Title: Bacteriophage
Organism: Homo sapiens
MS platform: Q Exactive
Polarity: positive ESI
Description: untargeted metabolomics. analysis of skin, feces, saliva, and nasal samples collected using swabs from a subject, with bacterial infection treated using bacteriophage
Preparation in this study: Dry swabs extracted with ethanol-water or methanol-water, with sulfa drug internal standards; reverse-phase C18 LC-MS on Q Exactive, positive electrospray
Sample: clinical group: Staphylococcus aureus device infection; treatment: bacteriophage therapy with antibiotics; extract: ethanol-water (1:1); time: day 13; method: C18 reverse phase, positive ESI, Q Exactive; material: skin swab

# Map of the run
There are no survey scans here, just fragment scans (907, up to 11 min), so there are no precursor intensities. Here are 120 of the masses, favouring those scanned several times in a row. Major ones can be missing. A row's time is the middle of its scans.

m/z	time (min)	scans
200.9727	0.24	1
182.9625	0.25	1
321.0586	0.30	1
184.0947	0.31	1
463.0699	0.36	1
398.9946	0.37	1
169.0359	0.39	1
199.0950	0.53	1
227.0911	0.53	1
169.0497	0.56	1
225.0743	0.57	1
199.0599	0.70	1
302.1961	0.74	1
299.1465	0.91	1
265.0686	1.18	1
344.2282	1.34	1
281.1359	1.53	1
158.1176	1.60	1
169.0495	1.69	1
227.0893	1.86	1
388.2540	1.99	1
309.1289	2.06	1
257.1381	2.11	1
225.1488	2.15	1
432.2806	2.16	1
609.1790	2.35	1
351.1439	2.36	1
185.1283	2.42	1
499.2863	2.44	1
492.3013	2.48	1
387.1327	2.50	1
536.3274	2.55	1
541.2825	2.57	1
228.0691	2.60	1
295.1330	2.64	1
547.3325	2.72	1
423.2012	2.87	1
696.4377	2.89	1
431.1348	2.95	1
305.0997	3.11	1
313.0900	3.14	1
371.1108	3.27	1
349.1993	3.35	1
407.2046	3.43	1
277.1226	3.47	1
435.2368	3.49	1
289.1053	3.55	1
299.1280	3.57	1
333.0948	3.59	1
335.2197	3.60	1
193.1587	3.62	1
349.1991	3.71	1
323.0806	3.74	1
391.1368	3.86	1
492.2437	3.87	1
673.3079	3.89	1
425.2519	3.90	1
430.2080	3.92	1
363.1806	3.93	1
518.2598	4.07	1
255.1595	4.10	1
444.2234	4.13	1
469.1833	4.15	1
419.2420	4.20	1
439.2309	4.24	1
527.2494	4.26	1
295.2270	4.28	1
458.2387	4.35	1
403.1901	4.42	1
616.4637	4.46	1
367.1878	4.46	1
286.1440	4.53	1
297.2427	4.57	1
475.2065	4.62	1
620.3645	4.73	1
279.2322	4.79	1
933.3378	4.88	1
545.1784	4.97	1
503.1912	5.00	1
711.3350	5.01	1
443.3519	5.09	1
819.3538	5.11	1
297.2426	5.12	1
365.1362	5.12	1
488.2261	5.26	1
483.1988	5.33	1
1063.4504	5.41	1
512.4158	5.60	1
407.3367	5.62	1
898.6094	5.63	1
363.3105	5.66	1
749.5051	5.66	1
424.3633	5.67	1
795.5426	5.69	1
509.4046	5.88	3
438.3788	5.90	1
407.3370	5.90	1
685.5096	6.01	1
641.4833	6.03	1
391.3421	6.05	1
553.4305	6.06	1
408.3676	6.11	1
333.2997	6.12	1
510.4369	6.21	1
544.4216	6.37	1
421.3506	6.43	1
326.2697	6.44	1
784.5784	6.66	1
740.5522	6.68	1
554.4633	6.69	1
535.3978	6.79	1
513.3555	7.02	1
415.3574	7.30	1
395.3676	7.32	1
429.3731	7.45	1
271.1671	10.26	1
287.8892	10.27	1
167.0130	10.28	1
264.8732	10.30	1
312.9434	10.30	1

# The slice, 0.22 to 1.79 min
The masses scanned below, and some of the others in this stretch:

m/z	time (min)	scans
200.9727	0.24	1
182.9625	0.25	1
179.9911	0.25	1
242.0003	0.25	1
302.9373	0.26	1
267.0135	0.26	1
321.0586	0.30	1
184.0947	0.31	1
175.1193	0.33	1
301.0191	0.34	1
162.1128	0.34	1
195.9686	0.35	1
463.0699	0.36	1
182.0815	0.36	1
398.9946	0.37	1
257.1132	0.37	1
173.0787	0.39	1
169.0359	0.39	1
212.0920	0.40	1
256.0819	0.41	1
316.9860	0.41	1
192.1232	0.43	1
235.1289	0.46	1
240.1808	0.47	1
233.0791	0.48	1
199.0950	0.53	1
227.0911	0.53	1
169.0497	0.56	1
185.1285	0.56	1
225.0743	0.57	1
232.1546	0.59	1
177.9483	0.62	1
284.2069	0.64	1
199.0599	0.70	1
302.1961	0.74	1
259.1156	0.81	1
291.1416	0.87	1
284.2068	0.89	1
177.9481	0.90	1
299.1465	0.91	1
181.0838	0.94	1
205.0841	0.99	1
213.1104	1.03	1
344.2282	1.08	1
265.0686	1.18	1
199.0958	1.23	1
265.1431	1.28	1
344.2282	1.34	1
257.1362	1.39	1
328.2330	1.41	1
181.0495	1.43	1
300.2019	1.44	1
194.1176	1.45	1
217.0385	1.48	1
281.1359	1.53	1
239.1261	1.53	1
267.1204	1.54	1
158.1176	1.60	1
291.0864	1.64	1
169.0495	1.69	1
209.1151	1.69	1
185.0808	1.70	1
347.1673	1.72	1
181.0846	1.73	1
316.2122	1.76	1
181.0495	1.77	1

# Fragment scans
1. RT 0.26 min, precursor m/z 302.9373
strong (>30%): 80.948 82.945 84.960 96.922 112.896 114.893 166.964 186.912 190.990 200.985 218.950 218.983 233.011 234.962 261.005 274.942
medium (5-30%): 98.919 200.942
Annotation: Likely inorganic or metal-containing ion. Estimated probability 0.65.

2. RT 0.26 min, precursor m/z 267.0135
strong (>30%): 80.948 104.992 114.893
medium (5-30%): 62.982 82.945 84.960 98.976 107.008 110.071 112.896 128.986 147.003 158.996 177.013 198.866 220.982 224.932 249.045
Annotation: Formula: undetermined. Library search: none.

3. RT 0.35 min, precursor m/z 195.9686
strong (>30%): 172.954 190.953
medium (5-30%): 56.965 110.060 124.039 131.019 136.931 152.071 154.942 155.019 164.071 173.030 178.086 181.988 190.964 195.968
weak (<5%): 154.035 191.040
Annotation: Formula: undetermined. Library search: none.

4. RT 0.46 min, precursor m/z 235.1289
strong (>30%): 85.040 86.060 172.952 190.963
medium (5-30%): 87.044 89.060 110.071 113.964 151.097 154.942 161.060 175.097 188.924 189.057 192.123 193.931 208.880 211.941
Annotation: Precursor loses HNCO to 192.123. By mass alone: 110.071 C5H8N3+, 89.060 C4H9O2+, 87.044 C4H7O2+, 86.060 C4H8NO+, 85.040 C3H5N2O+. Commonly read as 89.060 (polyethylene glycol unit), though other structures fit. Formula: undetermined. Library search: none.

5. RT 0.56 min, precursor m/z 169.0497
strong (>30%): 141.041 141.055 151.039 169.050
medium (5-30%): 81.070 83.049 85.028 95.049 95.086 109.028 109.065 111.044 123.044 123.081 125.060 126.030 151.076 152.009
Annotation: Precursor loses H2O to 151.039, CO to 141.055, CH2O2 to 123.044, C2H4O2 to 109.028. By mass alone: 141.055 C7H9O3+, 125.060 C7H9O2+, 123.044 C7H7O2+, 111.044 C6H7O2+, 109.065 C7H9O+, 109.028 C6H5O2+, 95.049 C6H7O+, 85.028 C4H5O2+, 83.049 C5H7O+, 81.070 C6H9+. Formula: undetermined. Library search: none.

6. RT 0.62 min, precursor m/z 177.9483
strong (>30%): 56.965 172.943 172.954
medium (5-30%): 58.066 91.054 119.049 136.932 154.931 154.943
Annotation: Likely inorganic or metal-containing ion. Estimated probability 0.80.

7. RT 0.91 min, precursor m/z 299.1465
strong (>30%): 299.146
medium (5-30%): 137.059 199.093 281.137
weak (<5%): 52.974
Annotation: Tentative composition C13H24NaO6+. A better scan would help confirm this. Estimated probability 0.77.
Annotated peaks: m/z 137.059 C8H9O2+ | m/z 281.137 C13H22NaO5+ (H2O lost) | m/z 299.146 precursor

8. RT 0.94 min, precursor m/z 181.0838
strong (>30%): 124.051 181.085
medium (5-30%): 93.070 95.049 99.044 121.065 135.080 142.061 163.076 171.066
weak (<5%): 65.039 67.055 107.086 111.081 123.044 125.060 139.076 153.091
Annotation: Tentative composition C10H13O3+. Estimated probability 0.85.
Annotated peaks: m/z 65.039 C5H5+ | m/z 67.055 C5H7+ | m/z 93.070 C7H9+ (C3H4O3 lost) | m/z 95.049 C6H7O+ (C4H6O2 lost) | m/z 99.044 C5H7O2+ (C5H6O lost) | m/z 107.086 C8H11+ (C2H2O3 lost) | m/z 111.081 C7H11O+ (C3H2O2 lost) | m/z 121.065 C8H9O+ (C2H4O2 lost) | m/z 123.044 C7H7O2+ (C3H6O lost) | m/z 125.060 C7H9O2+ (C3H4O lost) | m/z 135.080 C9H11O+ (CH2O2 lost) | m/z 139.076 C8H11O2+ (C2H2O lost) | m/z 153.091 C9H13O2+ (CO lost) | m/z 163.076 C10H11O2+ (H2O lost) | m/z 181.085 precursor

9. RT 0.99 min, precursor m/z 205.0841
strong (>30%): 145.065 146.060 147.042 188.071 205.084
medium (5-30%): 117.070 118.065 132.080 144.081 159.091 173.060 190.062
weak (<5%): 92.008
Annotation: Tentative composition C10H14NaO3+. A better scan would help confirm this. Some main peaks are unassigned, so the spectrum may be mixed.

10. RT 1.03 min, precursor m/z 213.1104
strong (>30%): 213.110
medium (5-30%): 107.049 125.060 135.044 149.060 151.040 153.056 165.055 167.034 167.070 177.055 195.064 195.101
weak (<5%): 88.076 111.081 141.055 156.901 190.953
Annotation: Tentative composition C9H18NaO4+. This spectrum alone may not be enough to confirm it.

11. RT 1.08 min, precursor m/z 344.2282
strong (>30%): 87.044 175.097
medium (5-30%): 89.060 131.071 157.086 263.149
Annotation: [M+NH4]+ of C14H30O8; best candidate, uncertain: heptaethylene glycol, OCCOCCOCCOCCOCCOCCOCCO. Estimated probability 0.67.
Annotated peaks: m/z 87.044 C4H7O2+ | m/z 89.060 C4H9O2+ | m/z 131.071 C6H11O3+ | m/z 157.086 C8H13O3+ | m/z 175.097 C8H15O4+ | m/z 263.149 C12H23O6+
Candidates for C14H30O8 [M+NH4]+, with the chance of each: heptaethylene glycol, OCCOCCOCCOCCOCCOCCOCCO 67% | not listed 33%

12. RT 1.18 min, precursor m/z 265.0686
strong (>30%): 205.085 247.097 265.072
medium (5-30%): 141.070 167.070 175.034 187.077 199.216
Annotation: Composition C11H14NaO6+; not identified further. This ion alone may not settle the call.

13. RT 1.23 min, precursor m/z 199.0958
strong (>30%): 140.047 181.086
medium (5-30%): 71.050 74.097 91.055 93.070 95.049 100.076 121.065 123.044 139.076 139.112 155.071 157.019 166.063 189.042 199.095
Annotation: Tentative composition C10H15O4+. A better scan would help confirm this. Estimated probability 0.77.
Annotated peaks: m/z 71.050 C4H7O+ | m/z 91.055 C7H7+ | m/z 93.070 C7H9+ | m/z 95.049 C6H7O+ | m/z 121.065 C8H9O+ (C2H6O3 lost) | m/z 123.044 C7H7O2+ (C3H8O2 lost) | m/z 139.076 C8H11O2+ (C2H4O2 lost) | m/z 140.047 C7H8O3+• | m/z 155.071 C8H11O3+ (C2H4O lost) | m/z 166.063 C9H10O3+• | m/z 181.086 C10H13O3+ (H2O lost) | m/z 199.095 precursor

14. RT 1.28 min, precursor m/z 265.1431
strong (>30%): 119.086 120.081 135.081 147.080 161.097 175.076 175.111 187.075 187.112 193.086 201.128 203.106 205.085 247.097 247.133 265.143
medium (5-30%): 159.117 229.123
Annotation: Precursor loses H2O to 247.133, 2 H2O to 229.123, CH2O2 + H2O to 201.128, C6H10O4 to 119.086. By mass alone: 159.117 C12H15+, 135.081 C9H11O+, 120.081 C8H10N+, 119.086 C9H11+. Commonly read as 120.081 (phenylalanine immonium), though other structures fit. Formula: undetermined. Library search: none.

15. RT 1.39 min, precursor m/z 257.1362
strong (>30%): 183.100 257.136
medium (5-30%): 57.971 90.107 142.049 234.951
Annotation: Composition C11H22NaO5+; not identified further. A better scan would help confirm this. Estimated probability 0.95.
Annotated peaks: m/z 183.100 C8H16NaO3+ (C3H6O2 lost) | m/z 257.136 precursor
Candidates for C11H22O5 [M+Na]+, with the chance of each: Xylarioic acid B, CCC(C)C(O)C(C)(O)C(O)C(C)C(=O)O 13% | Methyl 3,7,9-trihydroxydecanoate, COC(=O)CC(O)CCCC(O)CC(C)O 9% | not listed 78%

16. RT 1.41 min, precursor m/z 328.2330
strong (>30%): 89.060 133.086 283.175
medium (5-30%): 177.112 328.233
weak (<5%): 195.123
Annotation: [M+NH4]+ of C14H30O7; best candidate, uncertain: CCOCCOCCOCCOCCOCCOCCO. Estimated probability 0.63.
Annotated peaks: m/z 89.060 C4H9O2+ | m/z 133.086 C6H13O3+ | m/z 177.112 C8H17O4+ | m/z 195.123 C8H19O5+ | m/z 283.175 C12H27O7+ (C2H7N lost) | m/z 328.233 precursor
Candidates for C14H30O7 [M+NH4]+, with the chance of each: CCOCCOCCOCCOCCOCCOCCO 63% | not listed 37%

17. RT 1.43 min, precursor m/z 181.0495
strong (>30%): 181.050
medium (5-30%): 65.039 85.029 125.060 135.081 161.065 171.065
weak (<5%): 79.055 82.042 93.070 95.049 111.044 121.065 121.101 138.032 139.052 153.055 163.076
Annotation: [M+H-H2O]+ of C9H10O5; best candidate, uncertain: Syringic acid, COc1cc(C(=O)O)cc(OC)c1O. Estimated probability 0.53.
Annotated peaks: m/z 65.039 C5H5+ | m/z 79.055 C6H7+ | m/z 85.029 C4H5O2+ (C5H4O2 lost) | m/z 93.070 C7H9+ (C2O4 lost) | m/z 95.049 C6H7O+ (C3H2O3 lost) | m/z 111.044 C6H7O2+ (C3H2O2 lost) | m/z 125.060 C7H9O2+ (C2O2 lost) | m/z 138.032 C7H6O3+• | m/z 153.055 C8H9O3+ (CO lost) | m/z 181.050 precursor
Candidates for C9H10O5 [M+H-H2O]+, with the chance of each: Syringic acid, COc1cc(C(=O)O)cc(OC)c1O 53% | 3-Hydroxy-4,5-dimethoxybenzoic acid, COc1cc(C(=O)O)cc(O)c1OC 5% | not listed 42%

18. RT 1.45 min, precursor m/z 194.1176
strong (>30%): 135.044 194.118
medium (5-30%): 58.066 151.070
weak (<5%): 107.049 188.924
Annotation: C11H16NO2+; most likely C11H16NO2 as [M]+. No structure assigned. Estimated probability 0.88.
Annotated peaks: m/z 58.066 C3H8N+ | m/z 107.049 C7H7O+ (C4H9NO lost) | m/z 135.044 C8H7O2+ (C3H9N lost) | m/z 194.118 precursor
Candidates for C11H16NO2 [M]+, with the chance of each: (4-carboxyphenyl)methyl-trimethylazanium, C[N+](C)(C)Cc1ccc(C(=O)O)cc1 51% | (3-carboxyphenyl)methyl-trimethylazanium, C[N+](C)(C)Cc1cccc(C(=O)O)c1 6% | not listed 43%

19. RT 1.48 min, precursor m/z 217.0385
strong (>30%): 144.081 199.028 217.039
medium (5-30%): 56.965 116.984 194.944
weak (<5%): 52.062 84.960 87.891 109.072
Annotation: Precursor loses H2O to 199.028. Formula: undetermined. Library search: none.

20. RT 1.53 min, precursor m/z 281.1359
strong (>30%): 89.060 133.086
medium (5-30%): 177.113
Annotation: Tentative composition C13H22NaO5+. This ion alone may not settle the call. Estimated probability 0.69.
Annotated peaks: m/z 89.060 C4H9O2+ | m/z 133.086 C6H13O3+ | m/z 177.113 C8H17O4+

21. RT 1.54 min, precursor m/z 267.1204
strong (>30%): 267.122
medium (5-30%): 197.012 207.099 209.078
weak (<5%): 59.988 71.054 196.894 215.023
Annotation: Tentative composition C12H20NaO5+.

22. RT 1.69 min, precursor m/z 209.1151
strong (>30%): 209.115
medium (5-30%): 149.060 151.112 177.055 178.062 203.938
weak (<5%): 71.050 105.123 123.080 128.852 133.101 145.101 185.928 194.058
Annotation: Tentative composition C10H18NaO3+. This spectrum alone may not be enough to confirm it.

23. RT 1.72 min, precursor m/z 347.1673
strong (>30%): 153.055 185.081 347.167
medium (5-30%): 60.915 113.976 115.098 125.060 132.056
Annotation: By mass alone: 153.055 C8H9O3+, 132.056 C7H6N3+, 125.060 C7H9O2+, 115.098 C4H11N4+. Formula: undetermined. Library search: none.

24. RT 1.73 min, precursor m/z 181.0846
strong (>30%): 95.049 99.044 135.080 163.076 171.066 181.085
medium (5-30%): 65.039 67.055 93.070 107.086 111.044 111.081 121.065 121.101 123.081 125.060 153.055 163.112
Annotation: Precursor loses C2H4O2 to 121.065. By mass alone: 153.055 C8H9O3+, 135.080 C9H11O+, 125.060 C7H9O2+, 123.081 C8H11O+, 121.101 C9H13+, 111.081 C7H11O+, 111.044 C6H7O2+, 107.086 C8H11+, 99.044 C5H7O2+, 95.049 C6H7O+, 93.070 C7H9+, 67.055 C5H7+, 65.039 C5H5+. Formula: undetermined. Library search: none.

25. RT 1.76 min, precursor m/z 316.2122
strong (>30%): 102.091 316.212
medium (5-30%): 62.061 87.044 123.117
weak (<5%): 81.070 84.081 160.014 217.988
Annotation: C16H30NO5+; most likely C16H29NO5 as [M+H]+. No structure assigned. Estimated probability 0.88. Likely class: Fatty Acyls.
Annotated peaks: m/z 62.061 C2H8NO+ | m/z 81.070 C6H9+ | m/z 84.081 C5H10N+ | m/z 87.044 C4H7O2+ | m/z 102.091 C5H12NO+ | m/z 123.117 C9H15+ | m/z 316.212 precursor
Candidates for C16H29NO5 [M+H]+, with the chance of each: COC(=O)CCC(=O)OCCN1C(C)(C)CC(O)CC1(C)C 11% | CC1(C)CC(OC(=O)CCCC(=O)O)CC(C)(C)N1CCO (in silico) 3% | COC(=O)CCC(=O)OC1CC(C)(C)N(CCO)C(C)(C)C1 (in silico) 3% | not listed 83%

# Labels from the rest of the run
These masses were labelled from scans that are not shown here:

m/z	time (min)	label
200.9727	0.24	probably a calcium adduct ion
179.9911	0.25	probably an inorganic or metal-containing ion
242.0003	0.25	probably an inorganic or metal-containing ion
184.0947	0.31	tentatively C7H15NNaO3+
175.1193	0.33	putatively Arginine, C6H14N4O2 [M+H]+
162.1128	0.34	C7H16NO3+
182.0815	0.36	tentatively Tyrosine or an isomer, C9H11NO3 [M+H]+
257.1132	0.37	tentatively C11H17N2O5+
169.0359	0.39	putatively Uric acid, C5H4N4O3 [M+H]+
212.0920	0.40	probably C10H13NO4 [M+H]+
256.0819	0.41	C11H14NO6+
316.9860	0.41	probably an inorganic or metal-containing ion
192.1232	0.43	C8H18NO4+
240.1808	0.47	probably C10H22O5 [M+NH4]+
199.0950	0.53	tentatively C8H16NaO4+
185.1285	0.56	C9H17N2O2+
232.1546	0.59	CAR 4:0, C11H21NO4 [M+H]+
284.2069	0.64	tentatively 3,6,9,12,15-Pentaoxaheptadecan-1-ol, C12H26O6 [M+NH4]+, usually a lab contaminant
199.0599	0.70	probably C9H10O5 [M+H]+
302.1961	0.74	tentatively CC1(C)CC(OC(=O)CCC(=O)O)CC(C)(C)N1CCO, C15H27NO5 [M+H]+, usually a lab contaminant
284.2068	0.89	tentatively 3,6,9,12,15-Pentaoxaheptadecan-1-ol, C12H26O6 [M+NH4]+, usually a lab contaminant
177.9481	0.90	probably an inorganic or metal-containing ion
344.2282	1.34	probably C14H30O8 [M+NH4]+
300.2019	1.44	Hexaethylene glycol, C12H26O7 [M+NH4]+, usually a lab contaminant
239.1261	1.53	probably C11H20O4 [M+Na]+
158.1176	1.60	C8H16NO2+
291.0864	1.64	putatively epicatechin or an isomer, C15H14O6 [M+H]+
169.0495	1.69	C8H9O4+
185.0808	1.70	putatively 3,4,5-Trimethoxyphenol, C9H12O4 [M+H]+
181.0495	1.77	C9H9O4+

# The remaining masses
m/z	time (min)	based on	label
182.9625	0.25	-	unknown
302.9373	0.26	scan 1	probably an inorganic or metal-containing ion
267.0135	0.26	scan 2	unknown
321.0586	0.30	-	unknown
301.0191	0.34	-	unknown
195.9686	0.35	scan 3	unknown
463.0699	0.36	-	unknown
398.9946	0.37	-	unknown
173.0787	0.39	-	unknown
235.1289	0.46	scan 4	unknown
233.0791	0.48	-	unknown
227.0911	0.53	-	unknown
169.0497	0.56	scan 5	unknown
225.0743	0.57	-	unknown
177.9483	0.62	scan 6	probably an inorganic or metal-containing ion
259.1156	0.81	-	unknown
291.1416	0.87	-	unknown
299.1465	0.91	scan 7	tentatively C13H24NaO6+
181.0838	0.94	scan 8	tentatively C10H13O3+
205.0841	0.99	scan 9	tentatively C10H14NaO3+ (the spectrum may be mixed)
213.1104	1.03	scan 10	tentatively C9H18NaO4+
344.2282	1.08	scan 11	tentatively heptaethylene glycol, C14H30O8 [M+NH4]+, usually a lab contaminant
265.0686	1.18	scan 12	probably C11H14NaO6+
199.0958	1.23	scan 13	tentatively C10H15O4+
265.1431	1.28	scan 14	unknown
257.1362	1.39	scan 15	probably C11H22NaO5+
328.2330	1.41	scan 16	tentatively CCOCCOCCOCCOCCOCCOCCO, C14H30O7 [M+NH4]+, usually a lab contaminant
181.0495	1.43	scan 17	tentatively Syringic acid, C9H10O5 [M+H-H2O]+
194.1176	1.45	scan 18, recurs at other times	probably C11H16NO2 [M]+ (perhaps background, or a peak's tail)
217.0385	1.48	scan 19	unknown
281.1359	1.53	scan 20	tentatively C13H22NaO5+
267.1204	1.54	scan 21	tentatively C12H20NaO5+
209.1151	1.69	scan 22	tentatively C10H18NaO3+
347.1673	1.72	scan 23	unknown
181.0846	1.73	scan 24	unknown
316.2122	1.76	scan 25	probably C16H29NO5 [M+H]+